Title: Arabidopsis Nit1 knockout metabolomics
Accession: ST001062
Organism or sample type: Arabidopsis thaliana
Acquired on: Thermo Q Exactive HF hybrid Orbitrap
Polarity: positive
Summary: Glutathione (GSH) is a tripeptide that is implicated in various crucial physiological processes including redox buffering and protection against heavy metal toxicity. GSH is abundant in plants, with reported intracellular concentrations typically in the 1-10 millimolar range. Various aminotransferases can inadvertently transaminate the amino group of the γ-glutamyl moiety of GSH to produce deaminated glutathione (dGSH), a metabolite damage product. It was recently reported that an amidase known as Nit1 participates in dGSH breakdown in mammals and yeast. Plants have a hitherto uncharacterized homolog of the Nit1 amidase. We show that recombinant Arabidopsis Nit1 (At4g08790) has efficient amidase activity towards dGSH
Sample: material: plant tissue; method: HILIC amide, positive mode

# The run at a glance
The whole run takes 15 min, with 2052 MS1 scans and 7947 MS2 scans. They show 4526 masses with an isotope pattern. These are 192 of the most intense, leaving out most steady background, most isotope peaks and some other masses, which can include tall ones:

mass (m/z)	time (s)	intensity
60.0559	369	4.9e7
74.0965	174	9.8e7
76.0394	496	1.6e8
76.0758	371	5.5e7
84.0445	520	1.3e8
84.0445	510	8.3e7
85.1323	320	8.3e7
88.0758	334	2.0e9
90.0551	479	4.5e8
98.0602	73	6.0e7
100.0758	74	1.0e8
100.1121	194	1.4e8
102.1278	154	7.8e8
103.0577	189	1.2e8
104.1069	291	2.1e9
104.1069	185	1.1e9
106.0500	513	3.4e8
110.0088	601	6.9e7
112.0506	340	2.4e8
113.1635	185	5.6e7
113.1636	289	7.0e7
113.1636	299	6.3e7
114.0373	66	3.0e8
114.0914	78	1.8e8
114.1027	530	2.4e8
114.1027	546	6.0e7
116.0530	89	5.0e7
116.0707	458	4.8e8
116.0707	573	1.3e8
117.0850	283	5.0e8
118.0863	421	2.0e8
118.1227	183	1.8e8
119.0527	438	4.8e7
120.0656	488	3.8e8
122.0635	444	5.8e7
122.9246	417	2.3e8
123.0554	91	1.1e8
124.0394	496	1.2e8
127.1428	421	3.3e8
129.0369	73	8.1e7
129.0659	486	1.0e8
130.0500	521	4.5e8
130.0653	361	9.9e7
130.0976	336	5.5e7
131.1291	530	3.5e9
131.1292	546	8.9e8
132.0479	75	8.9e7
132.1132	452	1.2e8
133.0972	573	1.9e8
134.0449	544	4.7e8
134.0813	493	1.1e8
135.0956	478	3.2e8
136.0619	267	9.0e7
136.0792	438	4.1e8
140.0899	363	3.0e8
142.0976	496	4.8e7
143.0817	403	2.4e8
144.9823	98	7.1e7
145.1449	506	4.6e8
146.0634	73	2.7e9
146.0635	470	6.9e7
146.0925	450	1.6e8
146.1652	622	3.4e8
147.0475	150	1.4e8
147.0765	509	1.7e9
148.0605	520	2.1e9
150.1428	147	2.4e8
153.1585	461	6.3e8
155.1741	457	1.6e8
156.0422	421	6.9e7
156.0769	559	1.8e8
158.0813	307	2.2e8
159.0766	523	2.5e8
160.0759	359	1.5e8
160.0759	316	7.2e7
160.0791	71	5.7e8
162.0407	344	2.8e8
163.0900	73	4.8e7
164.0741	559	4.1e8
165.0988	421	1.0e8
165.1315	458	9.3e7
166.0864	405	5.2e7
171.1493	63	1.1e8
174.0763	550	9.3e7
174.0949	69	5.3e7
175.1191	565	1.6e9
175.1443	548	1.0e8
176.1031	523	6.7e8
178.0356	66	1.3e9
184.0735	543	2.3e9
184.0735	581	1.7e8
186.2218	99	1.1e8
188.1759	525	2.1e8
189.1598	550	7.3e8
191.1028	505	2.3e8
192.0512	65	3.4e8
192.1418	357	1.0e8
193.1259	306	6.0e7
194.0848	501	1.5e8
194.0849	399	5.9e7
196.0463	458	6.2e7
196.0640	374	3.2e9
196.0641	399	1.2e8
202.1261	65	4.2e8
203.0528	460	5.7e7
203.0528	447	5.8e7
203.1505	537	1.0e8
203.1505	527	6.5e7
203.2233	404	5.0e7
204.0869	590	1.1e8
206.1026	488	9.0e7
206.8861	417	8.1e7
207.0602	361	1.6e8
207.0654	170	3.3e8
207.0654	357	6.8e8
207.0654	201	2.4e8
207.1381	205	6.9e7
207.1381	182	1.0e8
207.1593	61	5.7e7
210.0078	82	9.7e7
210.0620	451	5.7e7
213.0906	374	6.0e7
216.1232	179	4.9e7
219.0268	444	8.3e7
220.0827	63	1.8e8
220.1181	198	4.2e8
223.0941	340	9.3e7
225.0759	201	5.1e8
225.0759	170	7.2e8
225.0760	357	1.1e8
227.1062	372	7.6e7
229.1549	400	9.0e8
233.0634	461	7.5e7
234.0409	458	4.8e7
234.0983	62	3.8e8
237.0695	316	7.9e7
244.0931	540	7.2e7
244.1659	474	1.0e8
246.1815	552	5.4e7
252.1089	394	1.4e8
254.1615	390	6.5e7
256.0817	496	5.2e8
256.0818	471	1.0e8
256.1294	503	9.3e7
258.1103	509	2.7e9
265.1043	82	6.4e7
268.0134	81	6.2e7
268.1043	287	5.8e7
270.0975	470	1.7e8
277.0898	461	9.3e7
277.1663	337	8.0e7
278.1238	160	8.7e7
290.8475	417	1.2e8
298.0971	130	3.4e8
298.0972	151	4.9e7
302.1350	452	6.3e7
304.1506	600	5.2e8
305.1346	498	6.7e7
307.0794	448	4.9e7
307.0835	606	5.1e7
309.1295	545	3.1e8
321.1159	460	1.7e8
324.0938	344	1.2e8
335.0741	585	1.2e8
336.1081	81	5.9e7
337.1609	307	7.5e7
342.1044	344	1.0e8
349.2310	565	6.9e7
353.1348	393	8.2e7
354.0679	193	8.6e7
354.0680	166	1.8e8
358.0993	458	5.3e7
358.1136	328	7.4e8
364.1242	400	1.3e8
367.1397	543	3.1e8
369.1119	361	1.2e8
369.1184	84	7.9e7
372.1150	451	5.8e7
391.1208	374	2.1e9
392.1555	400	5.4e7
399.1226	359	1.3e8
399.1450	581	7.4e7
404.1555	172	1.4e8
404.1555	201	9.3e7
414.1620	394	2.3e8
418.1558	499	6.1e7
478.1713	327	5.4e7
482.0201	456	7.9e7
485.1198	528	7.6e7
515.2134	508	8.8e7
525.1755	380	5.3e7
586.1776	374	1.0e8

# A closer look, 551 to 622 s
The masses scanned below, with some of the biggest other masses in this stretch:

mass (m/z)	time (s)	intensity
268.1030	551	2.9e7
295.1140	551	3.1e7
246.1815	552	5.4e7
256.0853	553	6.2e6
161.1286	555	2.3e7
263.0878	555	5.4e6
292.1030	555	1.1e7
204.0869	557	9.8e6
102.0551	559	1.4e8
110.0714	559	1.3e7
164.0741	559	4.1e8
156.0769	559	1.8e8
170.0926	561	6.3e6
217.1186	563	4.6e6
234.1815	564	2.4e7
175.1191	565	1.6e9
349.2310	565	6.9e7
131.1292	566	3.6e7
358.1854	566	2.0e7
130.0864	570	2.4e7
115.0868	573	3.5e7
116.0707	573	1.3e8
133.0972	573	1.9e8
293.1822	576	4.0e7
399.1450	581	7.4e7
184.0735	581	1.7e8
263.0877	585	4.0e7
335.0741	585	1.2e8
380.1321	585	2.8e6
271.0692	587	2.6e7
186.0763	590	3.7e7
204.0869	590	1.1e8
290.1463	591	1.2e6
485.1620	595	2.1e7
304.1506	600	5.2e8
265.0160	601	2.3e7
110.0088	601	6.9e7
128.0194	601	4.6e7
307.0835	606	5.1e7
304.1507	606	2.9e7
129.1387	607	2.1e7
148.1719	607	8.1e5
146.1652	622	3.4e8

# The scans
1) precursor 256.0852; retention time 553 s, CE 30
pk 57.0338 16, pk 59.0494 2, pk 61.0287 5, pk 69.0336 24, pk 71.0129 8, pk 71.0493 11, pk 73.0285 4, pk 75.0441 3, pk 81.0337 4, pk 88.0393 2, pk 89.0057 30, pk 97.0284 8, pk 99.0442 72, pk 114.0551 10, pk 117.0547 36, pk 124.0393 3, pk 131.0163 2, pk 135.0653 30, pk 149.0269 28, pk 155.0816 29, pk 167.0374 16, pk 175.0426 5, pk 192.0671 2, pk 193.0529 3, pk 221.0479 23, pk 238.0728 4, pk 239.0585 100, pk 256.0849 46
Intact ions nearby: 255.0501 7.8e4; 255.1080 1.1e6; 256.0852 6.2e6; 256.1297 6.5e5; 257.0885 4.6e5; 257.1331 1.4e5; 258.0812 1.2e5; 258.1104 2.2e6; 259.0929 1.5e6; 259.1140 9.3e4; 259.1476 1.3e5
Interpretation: Fragments: 239.0585 C8H15O6S+, 135.0653 C5H11O4+, 117.0547 C5H9O3+, 99.0442 C5H7O2+. Composition C8H18NO6S+; not identified further. Class: Carboxylic acids and derivatives.

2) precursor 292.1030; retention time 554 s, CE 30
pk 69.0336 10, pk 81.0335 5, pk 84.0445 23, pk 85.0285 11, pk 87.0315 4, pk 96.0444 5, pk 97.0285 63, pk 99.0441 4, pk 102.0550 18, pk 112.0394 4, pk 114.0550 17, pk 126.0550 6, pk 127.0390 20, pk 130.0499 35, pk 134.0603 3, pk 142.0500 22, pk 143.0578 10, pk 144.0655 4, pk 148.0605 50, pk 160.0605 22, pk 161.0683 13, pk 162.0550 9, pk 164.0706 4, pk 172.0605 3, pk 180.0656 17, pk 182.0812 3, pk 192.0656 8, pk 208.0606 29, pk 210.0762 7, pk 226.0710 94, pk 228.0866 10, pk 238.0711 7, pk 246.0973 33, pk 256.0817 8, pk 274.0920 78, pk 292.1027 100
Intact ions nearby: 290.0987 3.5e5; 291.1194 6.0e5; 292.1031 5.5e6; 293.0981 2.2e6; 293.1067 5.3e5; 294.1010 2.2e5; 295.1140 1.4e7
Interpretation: Composition C11H18NO8+; not identified further. Class: Carboxylic acids and derivatives.

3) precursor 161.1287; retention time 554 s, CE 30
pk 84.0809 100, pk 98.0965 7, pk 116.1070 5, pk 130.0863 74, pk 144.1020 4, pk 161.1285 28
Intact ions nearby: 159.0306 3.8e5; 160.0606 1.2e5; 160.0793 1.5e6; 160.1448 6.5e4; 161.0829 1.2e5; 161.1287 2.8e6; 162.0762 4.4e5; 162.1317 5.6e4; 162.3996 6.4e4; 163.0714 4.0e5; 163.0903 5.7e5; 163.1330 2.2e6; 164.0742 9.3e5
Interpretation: Peaks explained: 144.1020 C7H14NO2+, 130.0863 C6H12NO2+, 116.1070 C6H14NO+, 98.0965 C6H12N+, 84.0809 C5H10N+. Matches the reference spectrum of N-Methyllysine. Formula C7H16N2O2, ion [M+H]+, structure CNCCCCC(N)C(=O)O. Class: Organic acids and derivatives / Carboxylic acids and derivatives.

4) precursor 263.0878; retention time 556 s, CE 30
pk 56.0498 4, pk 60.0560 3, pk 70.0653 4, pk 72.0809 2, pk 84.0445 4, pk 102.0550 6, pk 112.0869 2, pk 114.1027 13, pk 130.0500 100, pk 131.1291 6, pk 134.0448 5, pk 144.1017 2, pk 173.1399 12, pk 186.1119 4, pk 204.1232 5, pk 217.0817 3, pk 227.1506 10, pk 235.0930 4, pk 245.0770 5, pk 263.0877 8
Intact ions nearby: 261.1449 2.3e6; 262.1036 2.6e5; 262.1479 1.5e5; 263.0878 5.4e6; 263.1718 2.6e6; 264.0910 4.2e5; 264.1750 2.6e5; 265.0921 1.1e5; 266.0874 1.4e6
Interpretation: Likely formula C9H14N2O7 ([M+H]+, ion C9H15N2O7+). Class: Carboxylic acids and derivatives.
Possible structures for C9H14N2O7 [M+H]+ (probability): O=CN(CCN(CC(=O)O)CC(=O)O)CC(=O)O (in silico) 0.22; not listed 0.78

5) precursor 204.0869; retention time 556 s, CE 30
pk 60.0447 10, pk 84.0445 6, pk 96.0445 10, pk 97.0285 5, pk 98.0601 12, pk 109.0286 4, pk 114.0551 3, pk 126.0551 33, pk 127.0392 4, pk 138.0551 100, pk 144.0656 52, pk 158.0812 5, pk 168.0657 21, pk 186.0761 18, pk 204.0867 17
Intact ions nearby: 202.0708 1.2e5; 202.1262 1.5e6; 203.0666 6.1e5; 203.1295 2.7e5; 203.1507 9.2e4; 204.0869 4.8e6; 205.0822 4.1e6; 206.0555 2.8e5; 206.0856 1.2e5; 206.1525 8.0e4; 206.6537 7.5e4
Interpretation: Peaks explained: 144.0656 C6H10NO3+, 138.0551 C7H8NO2+, 126.0551 C6H8NO2+. Composition C8H14NO5+; not identified further. Class: Organooxygen compounds.

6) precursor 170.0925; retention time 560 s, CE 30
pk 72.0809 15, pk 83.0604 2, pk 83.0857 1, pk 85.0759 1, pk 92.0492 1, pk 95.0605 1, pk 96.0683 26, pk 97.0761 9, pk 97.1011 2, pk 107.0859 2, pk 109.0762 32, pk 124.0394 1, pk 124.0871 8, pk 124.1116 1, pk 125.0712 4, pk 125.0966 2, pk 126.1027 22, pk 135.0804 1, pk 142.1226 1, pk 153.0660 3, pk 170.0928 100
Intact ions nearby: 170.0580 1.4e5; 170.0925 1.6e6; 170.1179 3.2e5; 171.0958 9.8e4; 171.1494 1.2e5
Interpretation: Putatively 3-methylhistidine (C7H11N3O2, [M+H]+): Cn1cncc1CC(N)C(=O)O Ambiguous: 1-Methyl-L-histidine (Cn1cnc(CC(N)C(=O)O)c1) fits too. Class: Carboxylic acids and derivatives.

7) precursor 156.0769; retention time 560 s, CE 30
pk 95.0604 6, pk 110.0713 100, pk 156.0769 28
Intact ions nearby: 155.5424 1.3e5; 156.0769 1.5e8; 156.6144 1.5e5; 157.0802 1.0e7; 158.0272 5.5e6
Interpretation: Best structure, with high confidence: histidine, NC(Cc1c[nH]cn1)C(=O)O (C6H9N3O2, [M+H]+). Class: Carboxylic acids and derivatives.
Possible structures for C6H9N3O2 [M+H]+ (probability): histidine, NC(Cc1c[nH]cn1)C(=O)O 0.95; not listed 0.05

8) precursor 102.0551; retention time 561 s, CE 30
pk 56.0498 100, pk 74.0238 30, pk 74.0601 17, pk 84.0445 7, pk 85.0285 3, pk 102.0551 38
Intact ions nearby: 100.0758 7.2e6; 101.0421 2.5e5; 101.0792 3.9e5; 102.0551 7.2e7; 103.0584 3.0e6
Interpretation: Composition C4H8NO2+; not identified further. Class: Carboxylic acids and derivatives.

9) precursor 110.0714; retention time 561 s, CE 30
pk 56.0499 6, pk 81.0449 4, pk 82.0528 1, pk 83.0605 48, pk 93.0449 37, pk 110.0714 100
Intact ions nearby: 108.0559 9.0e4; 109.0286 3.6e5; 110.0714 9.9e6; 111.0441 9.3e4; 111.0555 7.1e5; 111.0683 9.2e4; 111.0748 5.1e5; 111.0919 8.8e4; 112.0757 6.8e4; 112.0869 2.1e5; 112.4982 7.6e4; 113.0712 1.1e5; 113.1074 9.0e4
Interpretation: Elutes with scan 7, which has this ion among its fragments, so it may be a piece broken off in the ion source. From this scan alone: Composition C5H8N3+; not identified further. May be an in-source fragment.

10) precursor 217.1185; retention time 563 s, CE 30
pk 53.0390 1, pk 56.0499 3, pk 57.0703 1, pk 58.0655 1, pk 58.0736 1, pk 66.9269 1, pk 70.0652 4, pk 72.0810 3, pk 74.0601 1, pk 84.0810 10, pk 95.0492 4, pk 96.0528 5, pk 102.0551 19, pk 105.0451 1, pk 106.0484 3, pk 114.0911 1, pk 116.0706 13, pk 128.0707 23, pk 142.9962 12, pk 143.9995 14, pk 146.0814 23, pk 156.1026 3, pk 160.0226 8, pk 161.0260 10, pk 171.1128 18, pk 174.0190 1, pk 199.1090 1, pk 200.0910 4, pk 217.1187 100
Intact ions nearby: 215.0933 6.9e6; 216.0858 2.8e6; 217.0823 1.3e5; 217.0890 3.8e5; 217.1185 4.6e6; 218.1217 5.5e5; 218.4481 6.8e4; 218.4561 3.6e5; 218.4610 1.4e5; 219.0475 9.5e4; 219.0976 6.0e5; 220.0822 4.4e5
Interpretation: Likely formula C9H16N2O4 ([M+H]+, ion C9H17N2O4+). Class: Carboxylic acids and derivatives.
Possible structures for C9H16N2O4 [M+H]+ (probability): 1-(3-amino-3-carboxypropyl)pyrrolidine-2-carboxylic acid, NC(CCN1CCCC1C(=O)O)C(=O)O 0.18; not listed 0.82

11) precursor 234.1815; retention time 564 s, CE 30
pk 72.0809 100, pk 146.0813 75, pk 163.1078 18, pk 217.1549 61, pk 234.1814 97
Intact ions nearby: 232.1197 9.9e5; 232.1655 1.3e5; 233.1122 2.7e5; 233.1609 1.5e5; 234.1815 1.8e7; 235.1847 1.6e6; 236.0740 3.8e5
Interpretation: Fragments: 217.1549 C10H21N2O3+, 146.0813 C6H12NO3+, 72.0809 C4H10N+. Likely formula C10H23N3O3 ([M+H]+, ion C10H24N3O3+).
Possible structures for C10H23N3O3 [M+H]+ (probability): NCCCCNCCCNC(=O)C(O)CO (in silico) 0.17; NCCCNCCCCNC(=O)C(O)CO (in silico) 0.05; not listed 0.78

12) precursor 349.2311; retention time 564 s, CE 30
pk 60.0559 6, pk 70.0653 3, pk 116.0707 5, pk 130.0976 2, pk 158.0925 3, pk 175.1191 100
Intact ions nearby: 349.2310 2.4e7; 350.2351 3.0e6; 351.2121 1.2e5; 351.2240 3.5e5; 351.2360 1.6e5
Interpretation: Composition C12H29N8O4+; not identified further. Class: Carboxylic acids and derivatives.

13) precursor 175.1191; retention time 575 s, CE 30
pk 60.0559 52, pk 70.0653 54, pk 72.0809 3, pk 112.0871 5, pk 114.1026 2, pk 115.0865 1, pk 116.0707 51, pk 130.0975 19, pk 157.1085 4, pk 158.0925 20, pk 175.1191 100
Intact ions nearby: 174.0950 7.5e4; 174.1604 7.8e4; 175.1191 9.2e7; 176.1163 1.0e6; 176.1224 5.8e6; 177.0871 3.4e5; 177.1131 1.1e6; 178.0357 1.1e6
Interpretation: Fragments: 116.0707 C5H10NO2+, 70.0653 C4H8N+. [M+H]+, C6H14N4O2, OC(=O)C(N)CCCN=C(N)N, Arginine [level 2] Stereochemistry is not determined. Class: Organic acids and derivatives / Carboxylic acids and derivatives.

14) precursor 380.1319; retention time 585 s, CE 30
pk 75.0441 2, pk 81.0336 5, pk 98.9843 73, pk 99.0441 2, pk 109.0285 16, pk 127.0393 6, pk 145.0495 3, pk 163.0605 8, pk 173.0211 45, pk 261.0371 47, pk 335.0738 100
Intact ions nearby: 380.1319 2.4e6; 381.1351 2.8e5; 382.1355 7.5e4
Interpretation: Neutral losses: C2H7N to 335.0738. Assigned product ions: 335.0738 C9H20O11P+, 261.0371 C6H14O9P+, 173.0211 C3H10O6P+, 163.0605 C6H11O5+, 109.0285 C6H5O2+, 98.9843 H4O4P+. Tentative composition C11H27NO11P+.

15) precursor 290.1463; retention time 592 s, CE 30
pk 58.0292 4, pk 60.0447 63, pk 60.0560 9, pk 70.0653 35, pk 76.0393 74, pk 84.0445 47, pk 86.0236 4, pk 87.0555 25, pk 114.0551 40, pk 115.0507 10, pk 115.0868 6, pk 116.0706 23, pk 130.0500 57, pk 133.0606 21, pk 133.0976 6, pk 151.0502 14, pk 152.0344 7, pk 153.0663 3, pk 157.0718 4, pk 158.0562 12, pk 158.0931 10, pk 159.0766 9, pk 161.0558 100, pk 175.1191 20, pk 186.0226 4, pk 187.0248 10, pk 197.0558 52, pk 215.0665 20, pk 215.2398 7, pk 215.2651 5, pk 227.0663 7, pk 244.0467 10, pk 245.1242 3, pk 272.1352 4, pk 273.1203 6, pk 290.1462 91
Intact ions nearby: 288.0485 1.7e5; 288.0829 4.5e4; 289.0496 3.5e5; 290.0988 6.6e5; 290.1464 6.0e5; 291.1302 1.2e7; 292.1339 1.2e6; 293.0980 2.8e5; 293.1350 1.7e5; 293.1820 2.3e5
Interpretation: Peaks explained: 161.0558 C5H9N2O4+, 76.0393 C2H6NO2+, 60.0447 C2H6NO+. Tentative composition C10H20N5O5+. The spectrum may be mixed.

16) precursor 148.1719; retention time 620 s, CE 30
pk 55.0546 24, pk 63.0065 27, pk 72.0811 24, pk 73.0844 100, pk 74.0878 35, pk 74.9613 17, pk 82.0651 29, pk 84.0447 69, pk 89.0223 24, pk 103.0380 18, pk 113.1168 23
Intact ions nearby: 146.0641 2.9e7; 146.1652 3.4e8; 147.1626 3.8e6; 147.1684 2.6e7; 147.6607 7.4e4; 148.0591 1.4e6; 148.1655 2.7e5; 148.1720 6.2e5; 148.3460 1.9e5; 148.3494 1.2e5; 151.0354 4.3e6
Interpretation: No formula scored well. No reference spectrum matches. The spectrum may be mixed.

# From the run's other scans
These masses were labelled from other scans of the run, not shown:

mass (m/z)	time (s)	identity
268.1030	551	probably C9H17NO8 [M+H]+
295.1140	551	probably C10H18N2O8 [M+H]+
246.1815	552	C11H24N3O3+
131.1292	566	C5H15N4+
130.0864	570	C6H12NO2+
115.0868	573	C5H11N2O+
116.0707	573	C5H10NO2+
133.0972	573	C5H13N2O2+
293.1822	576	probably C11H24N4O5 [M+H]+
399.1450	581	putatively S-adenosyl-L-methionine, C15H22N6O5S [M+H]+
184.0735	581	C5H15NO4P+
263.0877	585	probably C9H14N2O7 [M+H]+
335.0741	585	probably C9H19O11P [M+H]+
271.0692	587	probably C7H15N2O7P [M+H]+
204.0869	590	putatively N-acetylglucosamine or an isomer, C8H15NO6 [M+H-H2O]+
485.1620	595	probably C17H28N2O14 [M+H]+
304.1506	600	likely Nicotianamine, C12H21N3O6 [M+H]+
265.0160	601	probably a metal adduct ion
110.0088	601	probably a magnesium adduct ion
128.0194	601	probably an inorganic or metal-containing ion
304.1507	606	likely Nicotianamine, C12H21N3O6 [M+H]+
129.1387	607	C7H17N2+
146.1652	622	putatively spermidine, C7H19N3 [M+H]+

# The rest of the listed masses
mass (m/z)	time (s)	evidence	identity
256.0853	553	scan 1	C8H18NO6S+
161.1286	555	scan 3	putatively N-Methyllysine, C7H16N2O2 [M+H]+
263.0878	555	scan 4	probably C9H14N2O7 [M+H]+
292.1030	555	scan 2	C11H18NO8+
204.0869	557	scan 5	C8H14NO5+
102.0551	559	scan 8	C4H8NO2+
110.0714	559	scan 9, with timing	C5H8N3+, probably an in-source fragment of the molecule that gives 156.0769 (histidine)
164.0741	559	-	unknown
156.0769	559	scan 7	histidine, C6H9N3O2 [M+H]+
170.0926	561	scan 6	putatively 3-methylhistidine or an isomer, C7H11N3O2 [M+H]+
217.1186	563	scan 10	probably C9H16N2O4 [M+H]+
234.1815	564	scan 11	probably C10H23N3O3 [M+H]+
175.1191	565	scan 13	putatively Arginine, C6H14N4O2 [M+H]+
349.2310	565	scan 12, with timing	probably [2M+H]+ of the molecule that gives 175.1191 (putatively Arginine)
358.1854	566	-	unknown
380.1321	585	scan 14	tentatively C11H27NO11P+
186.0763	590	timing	probably [M+H-2H2O]+ of the molecule that gives 204.0869 (putatively N-acetylglucosamine or an isomer)
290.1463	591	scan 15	tentatively C10H20N5O5+ (the spectrum may be mixed)
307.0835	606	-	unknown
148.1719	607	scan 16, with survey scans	probably an isotope peak of 146.1652

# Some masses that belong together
- At 559 s, 2 masses probably come from one molecule, histidine (C6H9N3O2): 156.0769 [M+H]+ and 110.0714 fragment.
- At 565 s, 2 masses probably come from one molecule, putatively Arginine (C6H14N4O2): 175.1191 [M+H]+ and 349.2310 [2M+H]+.
- At 590 s, 2 masses probably come from one molecule, putatively N-acetylglucosamine or an isomer (C8H15NO6): 204.0869 [M+H-H2O]+ and 186.0763 [M+H-2H2O]+.